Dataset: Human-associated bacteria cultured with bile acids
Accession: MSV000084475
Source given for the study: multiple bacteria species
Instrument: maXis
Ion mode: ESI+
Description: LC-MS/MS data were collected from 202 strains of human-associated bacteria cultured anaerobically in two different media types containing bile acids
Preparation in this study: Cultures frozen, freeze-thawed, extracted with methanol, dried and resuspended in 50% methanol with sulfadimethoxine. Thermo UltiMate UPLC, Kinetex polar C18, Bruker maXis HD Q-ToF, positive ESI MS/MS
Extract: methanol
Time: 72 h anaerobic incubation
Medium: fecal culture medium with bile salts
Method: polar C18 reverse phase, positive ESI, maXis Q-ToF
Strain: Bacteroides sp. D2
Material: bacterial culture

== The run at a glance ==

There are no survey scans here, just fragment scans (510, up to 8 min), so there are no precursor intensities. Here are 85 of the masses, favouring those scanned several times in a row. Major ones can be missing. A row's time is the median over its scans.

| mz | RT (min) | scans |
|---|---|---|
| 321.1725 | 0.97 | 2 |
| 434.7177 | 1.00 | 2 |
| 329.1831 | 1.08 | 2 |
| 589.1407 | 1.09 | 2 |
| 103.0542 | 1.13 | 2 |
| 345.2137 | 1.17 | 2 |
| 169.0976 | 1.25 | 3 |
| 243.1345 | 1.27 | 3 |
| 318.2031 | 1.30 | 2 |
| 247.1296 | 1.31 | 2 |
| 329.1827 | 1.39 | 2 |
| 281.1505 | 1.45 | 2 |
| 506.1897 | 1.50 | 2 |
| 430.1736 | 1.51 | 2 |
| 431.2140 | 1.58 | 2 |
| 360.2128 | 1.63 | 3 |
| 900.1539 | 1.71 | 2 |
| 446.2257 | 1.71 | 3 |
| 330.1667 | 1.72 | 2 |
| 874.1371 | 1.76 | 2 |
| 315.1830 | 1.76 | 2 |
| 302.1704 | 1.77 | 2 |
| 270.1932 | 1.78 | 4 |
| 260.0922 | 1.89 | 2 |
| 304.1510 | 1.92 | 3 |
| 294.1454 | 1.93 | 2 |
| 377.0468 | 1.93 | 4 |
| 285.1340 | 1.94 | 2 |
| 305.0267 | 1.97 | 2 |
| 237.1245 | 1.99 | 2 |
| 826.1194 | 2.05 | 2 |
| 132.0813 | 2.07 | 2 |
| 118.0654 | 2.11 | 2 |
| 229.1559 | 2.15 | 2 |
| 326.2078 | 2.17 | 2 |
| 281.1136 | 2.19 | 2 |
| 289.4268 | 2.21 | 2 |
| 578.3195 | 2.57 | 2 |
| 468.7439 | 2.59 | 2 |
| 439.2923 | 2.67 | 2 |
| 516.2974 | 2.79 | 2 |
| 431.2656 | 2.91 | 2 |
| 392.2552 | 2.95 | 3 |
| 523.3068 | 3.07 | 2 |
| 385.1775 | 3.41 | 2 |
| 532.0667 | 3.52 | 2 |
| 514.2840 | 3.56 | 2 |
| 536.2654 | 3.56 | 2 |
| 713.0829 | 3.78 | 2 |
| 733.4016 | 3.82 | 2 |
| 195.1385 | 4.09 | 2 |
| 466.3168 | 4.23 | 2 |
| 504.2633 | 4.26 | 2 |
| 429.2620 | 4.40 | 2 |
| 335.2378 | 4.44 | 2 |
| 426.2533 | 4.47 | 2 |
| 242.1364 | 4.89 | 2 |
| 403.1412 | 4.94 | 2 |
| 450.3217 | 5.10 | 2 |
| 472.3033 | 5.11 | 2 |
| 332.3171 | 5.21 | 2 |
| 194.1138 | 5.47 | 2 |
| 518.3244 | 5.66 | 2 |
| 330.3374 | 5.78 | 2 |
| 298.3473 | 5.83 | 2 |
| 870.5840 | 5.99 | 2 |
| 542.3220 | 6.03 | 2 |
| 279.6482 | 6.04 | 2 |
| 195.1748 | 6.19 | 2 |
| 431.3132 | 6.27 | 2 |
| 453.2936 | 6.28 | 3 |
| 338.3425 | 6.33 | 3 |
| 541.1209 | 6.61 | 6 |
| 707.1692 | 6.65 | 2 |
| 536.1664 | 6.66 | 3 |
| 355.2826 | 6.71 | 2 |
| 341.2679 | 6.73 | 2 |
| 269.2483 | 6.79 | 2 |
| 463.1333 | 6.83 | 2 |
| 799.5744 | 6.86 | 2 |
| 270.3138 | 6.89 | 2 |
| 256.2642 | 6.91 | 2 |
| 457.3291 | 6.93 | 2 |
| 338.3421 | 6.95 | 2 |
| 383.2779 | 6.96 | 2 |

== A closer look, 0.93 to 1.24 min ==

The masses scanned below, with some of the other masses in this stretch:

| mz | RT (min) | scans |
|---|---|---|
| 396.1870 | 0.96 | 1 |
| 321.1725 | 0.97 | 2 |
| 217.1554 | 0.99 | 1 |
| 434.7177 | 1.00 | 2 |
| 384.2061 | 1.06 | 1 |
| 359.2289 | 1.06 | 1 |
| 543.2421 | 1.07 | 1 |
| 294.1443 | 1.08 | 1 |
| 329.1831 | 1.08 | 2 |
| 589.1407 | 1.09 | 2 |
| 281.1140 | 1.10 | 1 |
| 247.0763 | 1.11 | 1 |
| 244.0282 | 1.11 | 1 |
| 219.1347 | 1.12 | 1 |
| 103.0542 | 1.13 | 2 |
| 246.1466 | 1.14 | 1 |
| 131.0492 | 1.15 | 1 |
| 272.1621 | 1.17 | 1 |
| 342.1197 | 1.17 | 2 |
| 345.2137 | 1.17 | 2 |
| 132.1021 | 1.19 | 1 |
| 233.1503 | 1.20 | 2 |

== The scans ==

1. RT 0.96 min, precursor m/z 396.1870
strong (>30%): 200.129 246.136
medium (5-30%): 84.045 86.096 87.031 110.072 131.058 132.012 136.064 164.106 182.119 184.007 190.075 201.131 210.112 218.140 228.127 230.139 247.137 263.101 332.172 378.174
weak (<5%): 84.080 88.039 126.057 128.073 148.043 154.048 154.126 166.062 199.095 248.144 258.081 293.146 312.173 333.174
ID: Likely formula C16H29NO10 ([M+H]+, ion C16H30NO10+). Confidence 0.78.
Assigned peaks: 84.045 C4H6NO+; 84.080 C5H10N+; 86.096 C5H12N+; 88.039 C3H6NO2+; 182.119 C10H16NO2+; 200.129 C10H18NO3+; 210.112 C11H16NO3+; 218.140 C10H20NO4+; 230.139 C11H20NO4+; 258.081 C7H16NO9+; 332.172 C15H26NO7+ (loss of CH2O2 + H2O); 378.174 C16H28NO9+ (loss of H2O)

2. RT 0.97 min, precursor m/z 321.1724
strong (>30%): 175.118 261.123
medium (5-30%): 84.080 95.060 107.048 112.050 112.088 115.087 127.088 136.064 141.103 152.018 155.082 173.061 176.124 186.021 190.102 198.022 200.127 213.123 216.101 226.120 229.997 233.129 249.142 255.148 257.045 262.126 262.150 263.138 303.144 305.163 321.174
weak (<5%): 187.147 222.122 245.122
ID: Small ions: 141.103 C7H13N2O+, 115.087 C5H11N2O+, 95.060 C5H7N2+, 84.080 C5H10N+. No formula scored well. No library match.

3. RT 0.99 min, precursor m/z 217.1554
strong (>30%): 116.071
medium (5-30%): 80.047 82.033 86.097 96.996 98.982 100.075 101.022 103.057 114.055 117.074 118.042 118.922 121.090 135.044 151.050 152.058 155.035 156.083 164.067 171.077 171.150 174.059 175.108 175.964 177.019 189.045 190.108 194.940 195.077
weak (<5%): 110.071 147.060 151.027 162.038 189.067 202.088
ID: Tentative composition C10H21N2O3+. Confidence 0.58.
Assigned peaks: 86.097 C5H12N+; 100.075 C5H10NO+; 114.055 C5H8NO2+; 116.071 C5H10NO2+; 171.150 C9H19N2O+ (loss of CH2O2); 175.108 C7H15N2O3+ (loss of C3H6)

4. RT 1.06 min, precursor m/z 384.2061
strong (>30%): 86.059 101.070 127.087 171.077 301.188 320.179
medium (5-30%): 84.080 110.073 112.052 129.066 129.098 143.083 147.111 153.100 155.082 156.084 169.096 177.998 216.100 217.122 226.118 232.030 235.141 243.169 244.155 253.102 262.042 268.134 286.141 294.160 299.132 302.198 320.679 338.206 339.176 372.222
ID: Small ions: 86.059 C4H8NO+, 84.080 C5H10N+. Often a marker: 84.080 (lysine or pipecolate immonium); isomers are possible. No formula scored well. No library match.

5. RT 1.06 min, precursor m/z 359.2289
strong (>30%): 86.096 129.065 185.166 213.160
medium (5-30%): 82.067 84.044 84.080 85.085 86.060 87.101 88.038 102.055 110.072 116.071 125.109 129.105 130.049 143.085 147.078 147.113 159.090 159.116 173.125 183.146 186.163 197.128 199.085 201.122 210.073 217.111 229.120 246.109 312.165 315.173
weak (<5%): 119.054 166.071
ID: Tentative composition C16H31N4O5+. Confidence 0.56.
Possible structures for C16H30N4O5 [M+H]+ (probability): Leu-Val-Gln, CC(C)CC(N)C(=O)NC(C(=O)NC(CCC(N)=O)C(=O)O)C(C)C 0.22; Val-Leu-Gln, CC(C)CC(NC(=O)C(N)C(C)C)C(=O)NC(CCC(N)=O)C(=O)O 0.06; Val-Ile-Gln, CCC(C)C(NC(=O)C(N)C(C)C)C(=O)NC(CCC(N)=O)C(=O)O 0.05; Ile-Val-Gln, CCC(C)C(N)C(=O)NC(C(=O)NC(CCC(N)=O)C(=O)O)C(C)C 0.04; not listed 0.63
Assigned peaks: 84.044 C4H6NO+; 84.080 C5H10N+; 86.060 C4H8NO+; 86.096 C5H12N+; 102.055 C4H8NO2+; 110.072 C5H8N3+; 116.071 C5H10NO2+; 129.065 C5H9N2O2+; 130.049 C5H8NO3+; 143.085 C11H11+; 147.113 C6H15N2O2+; 159.116 C12H15+; 166.071 C5H12NO5+; 185.166 C10H21N2O+; 197.128 C10H17N2O2+; 201.122 C9H17N2O3+; 213.160 C11H21N2O2+; 229.120 C10H17N2O4+; 246.109 C9H16N3O5+

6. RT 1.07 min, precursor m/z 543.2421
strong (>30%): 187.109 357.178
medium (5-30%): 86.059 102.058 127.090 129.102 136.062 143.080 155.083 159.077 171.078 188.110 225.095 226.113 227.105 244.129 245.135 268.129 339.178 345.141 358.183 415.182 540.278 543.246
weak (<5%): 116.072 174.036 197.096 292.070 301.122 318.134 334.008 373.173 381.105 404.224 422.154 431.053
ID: Likely formula C22H34N6O10 ([M+H]+, ion C22H35N6O10+). Confidence 0.89.
Assigned peaks: 129.102 C6H13N2O+; 136.062 C5H6N5+; 155.083 C7H11N2O2+; 159.077 C6H11N2O3+; 171.078 C7H11N2O3+; 187.109 C8H15N2O3+; 197.096 C14H13O+; 244.129 C10H18N3O4+; 245.135 C8H17N6O3+; 268.129 C12H18N3O4+; 318.134 C17H20NO5+; 345.141 C13H21N4O7+; 373.173 C15H25N4O7+; 381.105 C15H17N4O8+; 415.182 C17H27N4O8+; 543.246 precursor

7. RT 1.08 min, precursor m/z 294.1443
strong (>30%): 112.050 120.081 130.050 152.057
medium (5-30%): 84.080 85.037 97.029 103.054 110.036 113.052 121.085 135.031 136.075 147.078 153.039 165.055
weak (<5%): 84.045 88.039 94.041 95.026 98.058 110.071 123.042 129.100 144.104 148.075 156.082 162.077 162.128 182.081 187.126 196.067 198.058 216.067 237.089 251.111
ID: The ion is C14H20N3O4+. Confidence 1.00. Likely class: Carboxylic acids and derivatives.
Assigned peaks: 84.045 C4H6NO+; 84.080 C5H10N+; 97.029 C5H5O2+; 103.054 C8H7+; 110.036 C4H4N3O+; 110.071 C5H8N3+; 112.050 C4H6N3O+; 120.081 C8H10N+; 130.050 C5H8NO3+; 135.031 C7H5NO2+•; 136.075 C8H10NO+; 147.078 C5H11N2O3+; 165.055 C9H9O3+; 182.081 C9H12NO3+; 216.067 C12H10NO3+

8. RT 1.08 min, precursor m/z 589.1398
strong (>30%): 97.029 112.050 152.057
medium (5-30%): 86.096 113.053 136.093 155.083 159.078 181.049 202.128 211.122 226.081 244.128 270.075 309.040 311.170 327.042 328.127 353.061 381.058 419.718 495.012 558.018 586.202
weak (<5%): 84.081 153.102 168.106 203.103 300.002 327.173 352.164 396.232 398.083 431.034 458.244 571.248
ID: Likely formula C19H25N8O12P ([M+H]+, ion C19H26N8O12P+). Confidence 0.79. Likely class: Pyrimidine nucleotides.
Possible structures for C19H25N8O12P [M+H]+ (probability): Nc1ccn(C2OC(COP(=O)(O)OC3C(CO)OC(n4cnc5c(=O)[nH]c(N)nc54)C3O)C(O)C2O)c(=O)n1 0.32; Nc1ccn(C2OC(COP(=O)(O)OC3C(O)C(CO)OC3n3cnc4c(=O)[nH]c(N)nc43)C(O)C2O)c(=O)n1 0.19; Nc1ccn(C2OC(CO)C(OP(=O)(O)OCC3OC(n4cnc5c(=O)[nH]c(N)nc54)C(O)C3O)C2O)c(=O)n1 0.13; N=c1ccn(C2OC(CO)C(O)C2OP(=O)(O)OCC2OC(n3cnc4c(O)nc(=N)[nH]c43)C(O)C2O)c(O)n1 0.04; Nc1ccn(C2OC(COP(=O)(O)OCC3OC(n4cnc5c(=O)[nH]c(N)nc54)C(O)C3O)C(O)C2O)c(=O)n1 0.03; not listed 0.29
Assigned peaks: 84.081 C5H10N+; 86.096 C5H12N+; 97.029 C5H5O2+; 112.050 C4H6N3O+; 155.083 C5H16O3P+

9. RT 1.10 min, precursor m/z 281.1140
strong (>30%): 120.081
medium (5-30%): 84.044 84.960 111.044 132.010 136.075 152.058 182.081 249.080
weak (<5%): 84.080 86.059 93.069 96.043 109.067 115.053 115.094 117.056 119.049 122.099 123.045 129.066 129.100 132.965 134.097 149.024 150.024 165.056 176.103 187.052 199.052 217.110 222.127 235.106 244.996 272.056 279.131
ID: Likely formula C13H16N2O5 ([M+H]+, ion C13H17N2O5+). Confidence 0.73. Likely class: Carboxylic acids and derivatives.
Possible structures for C13H16N2O5 [M+H]+ (probability): H-phe-asp-oh, NC(Cc1ccccc1)C(=O)NC(CC(=O)O)C(=O)O 0.43; Asp-Phe, NC(CC(=O)O)C(=O)NC(Cc1ccccc1)C(=O)O 0.10; not listed 0.47
Assigned peaks: 84.044 C4H6NO+; 111.044 C6H7O2+; 120.081 C8H10N+; 136.075 C8H10NO+; 152.058 C7H8N2O2+•; 165.056 C9H9O3+; 182.081 C9H12NO3+ (loss of C4H5NO2)

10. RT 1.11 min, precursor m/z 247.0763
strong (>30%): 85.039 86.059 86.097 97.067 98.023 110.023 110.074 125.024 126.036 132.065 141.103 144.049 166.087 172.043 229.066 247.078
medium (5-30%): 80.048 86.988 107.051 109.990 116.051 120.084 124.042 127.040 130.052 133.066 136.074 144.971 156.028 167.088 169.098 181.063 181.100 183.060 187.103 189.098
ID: Tentative composition C9H15N2O4S+. A better scan would help confirm this. Confidence 0.51.
Assigned peaks: 85.039 C3H5N2O+; 86.059 C4H8NO+; 86.097 C5H12N+; 98.023 C4H4NO2+; 109.990 CH4NO3S+; 110.023 C5H4NO2+; 124.042 C3H10NO2S+; 125.024 C6H5O3+; 130.052 C8H6N2+•; 132.065 C5H10NO3+; 141.103 C7H13N2O+; 144.971 C3HN2O3S+; 156.028 C6H6NO4+ (loss of C3H9NS); 166.087 C9H12NO2+ (loss of H3NO2S); 169.098 C8H13N2O2+ (loss of CH2O2S); 172.043 C7H10NO2S+ (loss of C2H5NO2); 183.060 C8H11N2OS+ (loss of CH2O2 + H2O); 229.066 C9H13N2O3S+ (loss of H2O)

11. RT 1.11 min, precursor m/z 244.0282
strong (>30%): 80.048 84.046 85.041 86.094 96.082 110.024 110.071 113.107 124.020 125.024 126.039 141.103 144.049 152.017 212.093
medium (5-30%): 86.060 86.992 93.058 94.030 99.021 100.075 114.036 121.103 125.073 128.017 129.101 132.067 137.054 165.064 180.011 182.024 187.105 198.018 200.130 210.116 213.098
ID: Tentative composition C9H10NO5S+. Much of the strong signal is not assigned to this ion.

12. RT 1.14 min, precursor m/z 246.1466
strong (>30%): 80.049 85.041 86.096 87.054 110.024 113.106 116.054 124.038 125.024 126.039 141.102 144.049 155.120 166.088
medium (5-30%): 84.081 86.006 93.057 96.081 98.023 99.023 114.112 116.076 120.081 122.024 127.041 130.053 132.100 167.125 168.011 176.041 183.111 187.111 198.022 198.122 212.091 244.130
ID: The ion is C10H20N3O4+. A better scan would help confirm this.

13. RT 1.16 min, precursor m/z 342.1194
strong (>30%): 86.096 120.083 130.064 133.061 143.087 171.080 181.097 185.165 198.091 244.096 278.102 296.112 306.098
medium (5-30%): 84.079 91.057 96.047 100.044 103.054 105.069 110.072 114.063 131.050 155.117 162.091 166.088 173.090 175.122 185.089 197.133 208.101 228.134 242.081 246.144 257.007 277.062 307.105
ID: Tentative composition C15H20NO8+. Confidence 0.83.
Assigned peaks: 86.096 C5H12N+; 103.054 C8H7+; 105.069 C8H9+; 130.064 C9H8N+; 131.050 C9H7O+; 162.091 C10H12NO+; 166.088 C9H12NO2+; 171.080 C12H11O+; 198.091 C13H12NO+; 242.081 C14H12NO3+; 244.096 C14H14NO3+; 278.102 C14H16NO5+ (loss of CH2O2 + H2O); 296.112 C14H18NO6+ (loss of CH2O2); 306.098 C15H16NO6+ (loss of 2 H2O); 307.105 C15H17NO6+•

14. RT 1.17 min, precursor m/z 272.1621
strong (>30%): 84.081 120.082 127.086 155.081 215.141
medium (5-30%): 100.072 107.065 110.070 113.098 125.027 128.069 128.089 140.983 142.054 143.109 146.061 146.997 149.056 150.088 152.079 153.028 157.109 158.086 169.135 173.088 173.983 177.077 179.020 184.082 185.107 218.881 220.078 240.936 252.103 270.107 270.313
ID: Likely formula C12H21N3O4 ([M+H]+, ion C12H22N3O4+). A better scan would help confirm this. Confidence 0.75.
Possible structures for C12H21N3O4 [M+H]+ (probability): Gly-Pro-Val, CC(C)C(NC(=O)C1CCCN1C(=O)CN)C(=O)O 0.11; not listed 0.89
Assigned peaks: 84.081 C5H10N+; 120.082 C8H10N+; 127.086 C6H11N2O+; 142.054 C9H6N2+•; 149.056 C4H9N2O4+; 150.088 C4H12N3O3+; 155.081 C7H11N2O2+; 169.135 C9H17N2O+; 215.141 C10H19N2O3+ (loss of C2H3NO)

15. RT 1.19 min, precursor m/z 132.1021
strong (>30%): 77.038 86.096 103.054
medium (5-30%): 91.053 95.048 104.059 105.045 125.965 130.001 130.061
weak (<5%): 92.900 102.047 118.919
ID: Tentative composition C6H14NO2+. Much of the strong signal is not assigned to this ion.

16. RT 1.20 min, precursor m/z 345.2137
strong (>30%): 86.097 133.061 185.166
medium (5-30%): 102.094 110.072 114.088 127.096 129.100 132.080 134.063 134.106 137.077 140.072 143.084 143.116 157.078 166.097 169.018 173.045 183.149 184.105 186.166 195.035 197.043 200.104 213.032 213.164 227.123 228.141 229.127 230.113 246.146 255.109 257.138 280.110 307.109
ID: Tentative composition C15H29N4O5+. Confidence 0.64.
Possible structures for C15H28N4O5 [M+H]+ (probability): Leu-Val-Asn, CC(C)CC(N)C(=O)NC(C(=O)NC(CC(N)=O)C(=O)O)C(C)C 0.22; Val-Ile-Asn, CCC(C)C(NC(=O)C(N)C(C)C)C(=O)NC(CC(N)=O)C(=O)O 0.10; Ile-Val-Asn, CCC(C)C(N)C(=O)NC(C(=O)NC(CC(N)=O)C(=O)O)C(C)C 0.04; Val-Leu-Asn, CC(C)CC(NC(=O)C(N)C(C)C)C(=O)NC(CC(N)=O)C(=O)O 0.03; not listed 0.61
Assigned peaks: 86.097 C5H12N+; 110.072 C5H8N3+; 132.080 C9H10N+; 133.061 C4H9N2O3+; 166.097 C8H12N3O+; 183.149 C10H19N2O+; 185.166 C10H21N2O+; 200.104 C8H14N3O3+; 230.113 C9H16N3O4+; 246.146 C10H20N3O4+ (loss of C5H9NO)

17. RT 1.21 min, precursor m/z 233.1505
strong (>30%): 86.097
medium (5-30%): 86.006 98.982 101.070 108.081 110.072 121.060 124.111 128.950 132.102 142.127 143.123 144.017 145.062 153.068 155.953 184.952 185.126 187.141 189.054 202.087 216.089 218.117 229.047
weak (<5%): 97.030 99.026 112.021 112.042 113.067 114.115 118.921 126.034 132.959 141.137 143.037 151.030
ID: Likely formula C10H20N2O4 ([M+H]+, ion C10H21N2O4+). Confidence 0.81. Likely class: Carboxylic acids and derivatives.
Assigned peaks: 86.097 C5H12N+; 97.030 C5H5O2+; 101.070 C4H9N2O+; 108.081 C7H10N+; 121.060 C3H9N2O3+; 124.111 C8H14N+; 132.102 C6H14NO2+; 145.062 C5H9N2O3+ (loss of C5H12O)

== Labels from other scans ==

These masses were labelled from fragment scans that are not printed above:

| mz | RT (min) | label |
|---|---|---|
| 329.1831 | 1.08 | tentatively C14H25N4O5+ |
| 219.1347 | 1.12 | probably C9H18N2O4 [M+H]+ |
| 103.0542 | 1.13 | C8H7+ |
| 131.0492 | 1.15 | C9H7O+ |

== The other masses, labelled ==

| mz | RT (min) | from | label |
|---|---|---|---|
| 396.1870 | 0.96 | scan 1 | probably C16H29NO10 [M+H]+ |
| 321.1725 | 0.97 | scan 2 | no label |
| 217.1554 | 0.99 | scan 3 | tentatively C10H21N2O3+ |
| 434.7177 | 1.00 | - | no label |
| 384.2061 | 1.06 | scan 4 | no label |
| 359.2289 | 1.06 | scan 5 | tentatively C16H31N4O5+ |
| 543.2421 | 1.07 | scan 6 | probably C22H34N6O10 [M+H]+ |
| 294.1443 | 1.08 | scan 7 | C14H20N3O4+ |
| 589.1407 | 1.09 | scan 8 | probably C19H25N8O12P [M+H]+ |
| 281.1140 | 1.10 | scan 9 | probably C13H16N2O5 [M+H]+ |
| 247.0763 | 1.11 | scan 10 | tentatively C9H15N2O4S+ |
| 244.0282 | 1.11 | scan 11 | tentatively C9H10NO5S+ (the spectrum may be mixed) |
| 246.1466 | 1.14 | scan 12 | probably C10H20N3O4+ |
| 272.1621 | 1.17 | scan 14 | probably C12H21N3O4 [M+H]+ |
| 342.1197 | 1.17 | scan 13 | tentatively C15H20NO8+ |
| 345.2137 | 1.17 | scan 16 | tentatively C15H29N4O5+ |
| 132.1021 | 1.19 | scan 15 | tentatively C6H14NO2+ (the spectrum may be mixed) |
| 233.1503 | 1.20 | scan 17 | probably C10H20N2O4 [M+H]+ |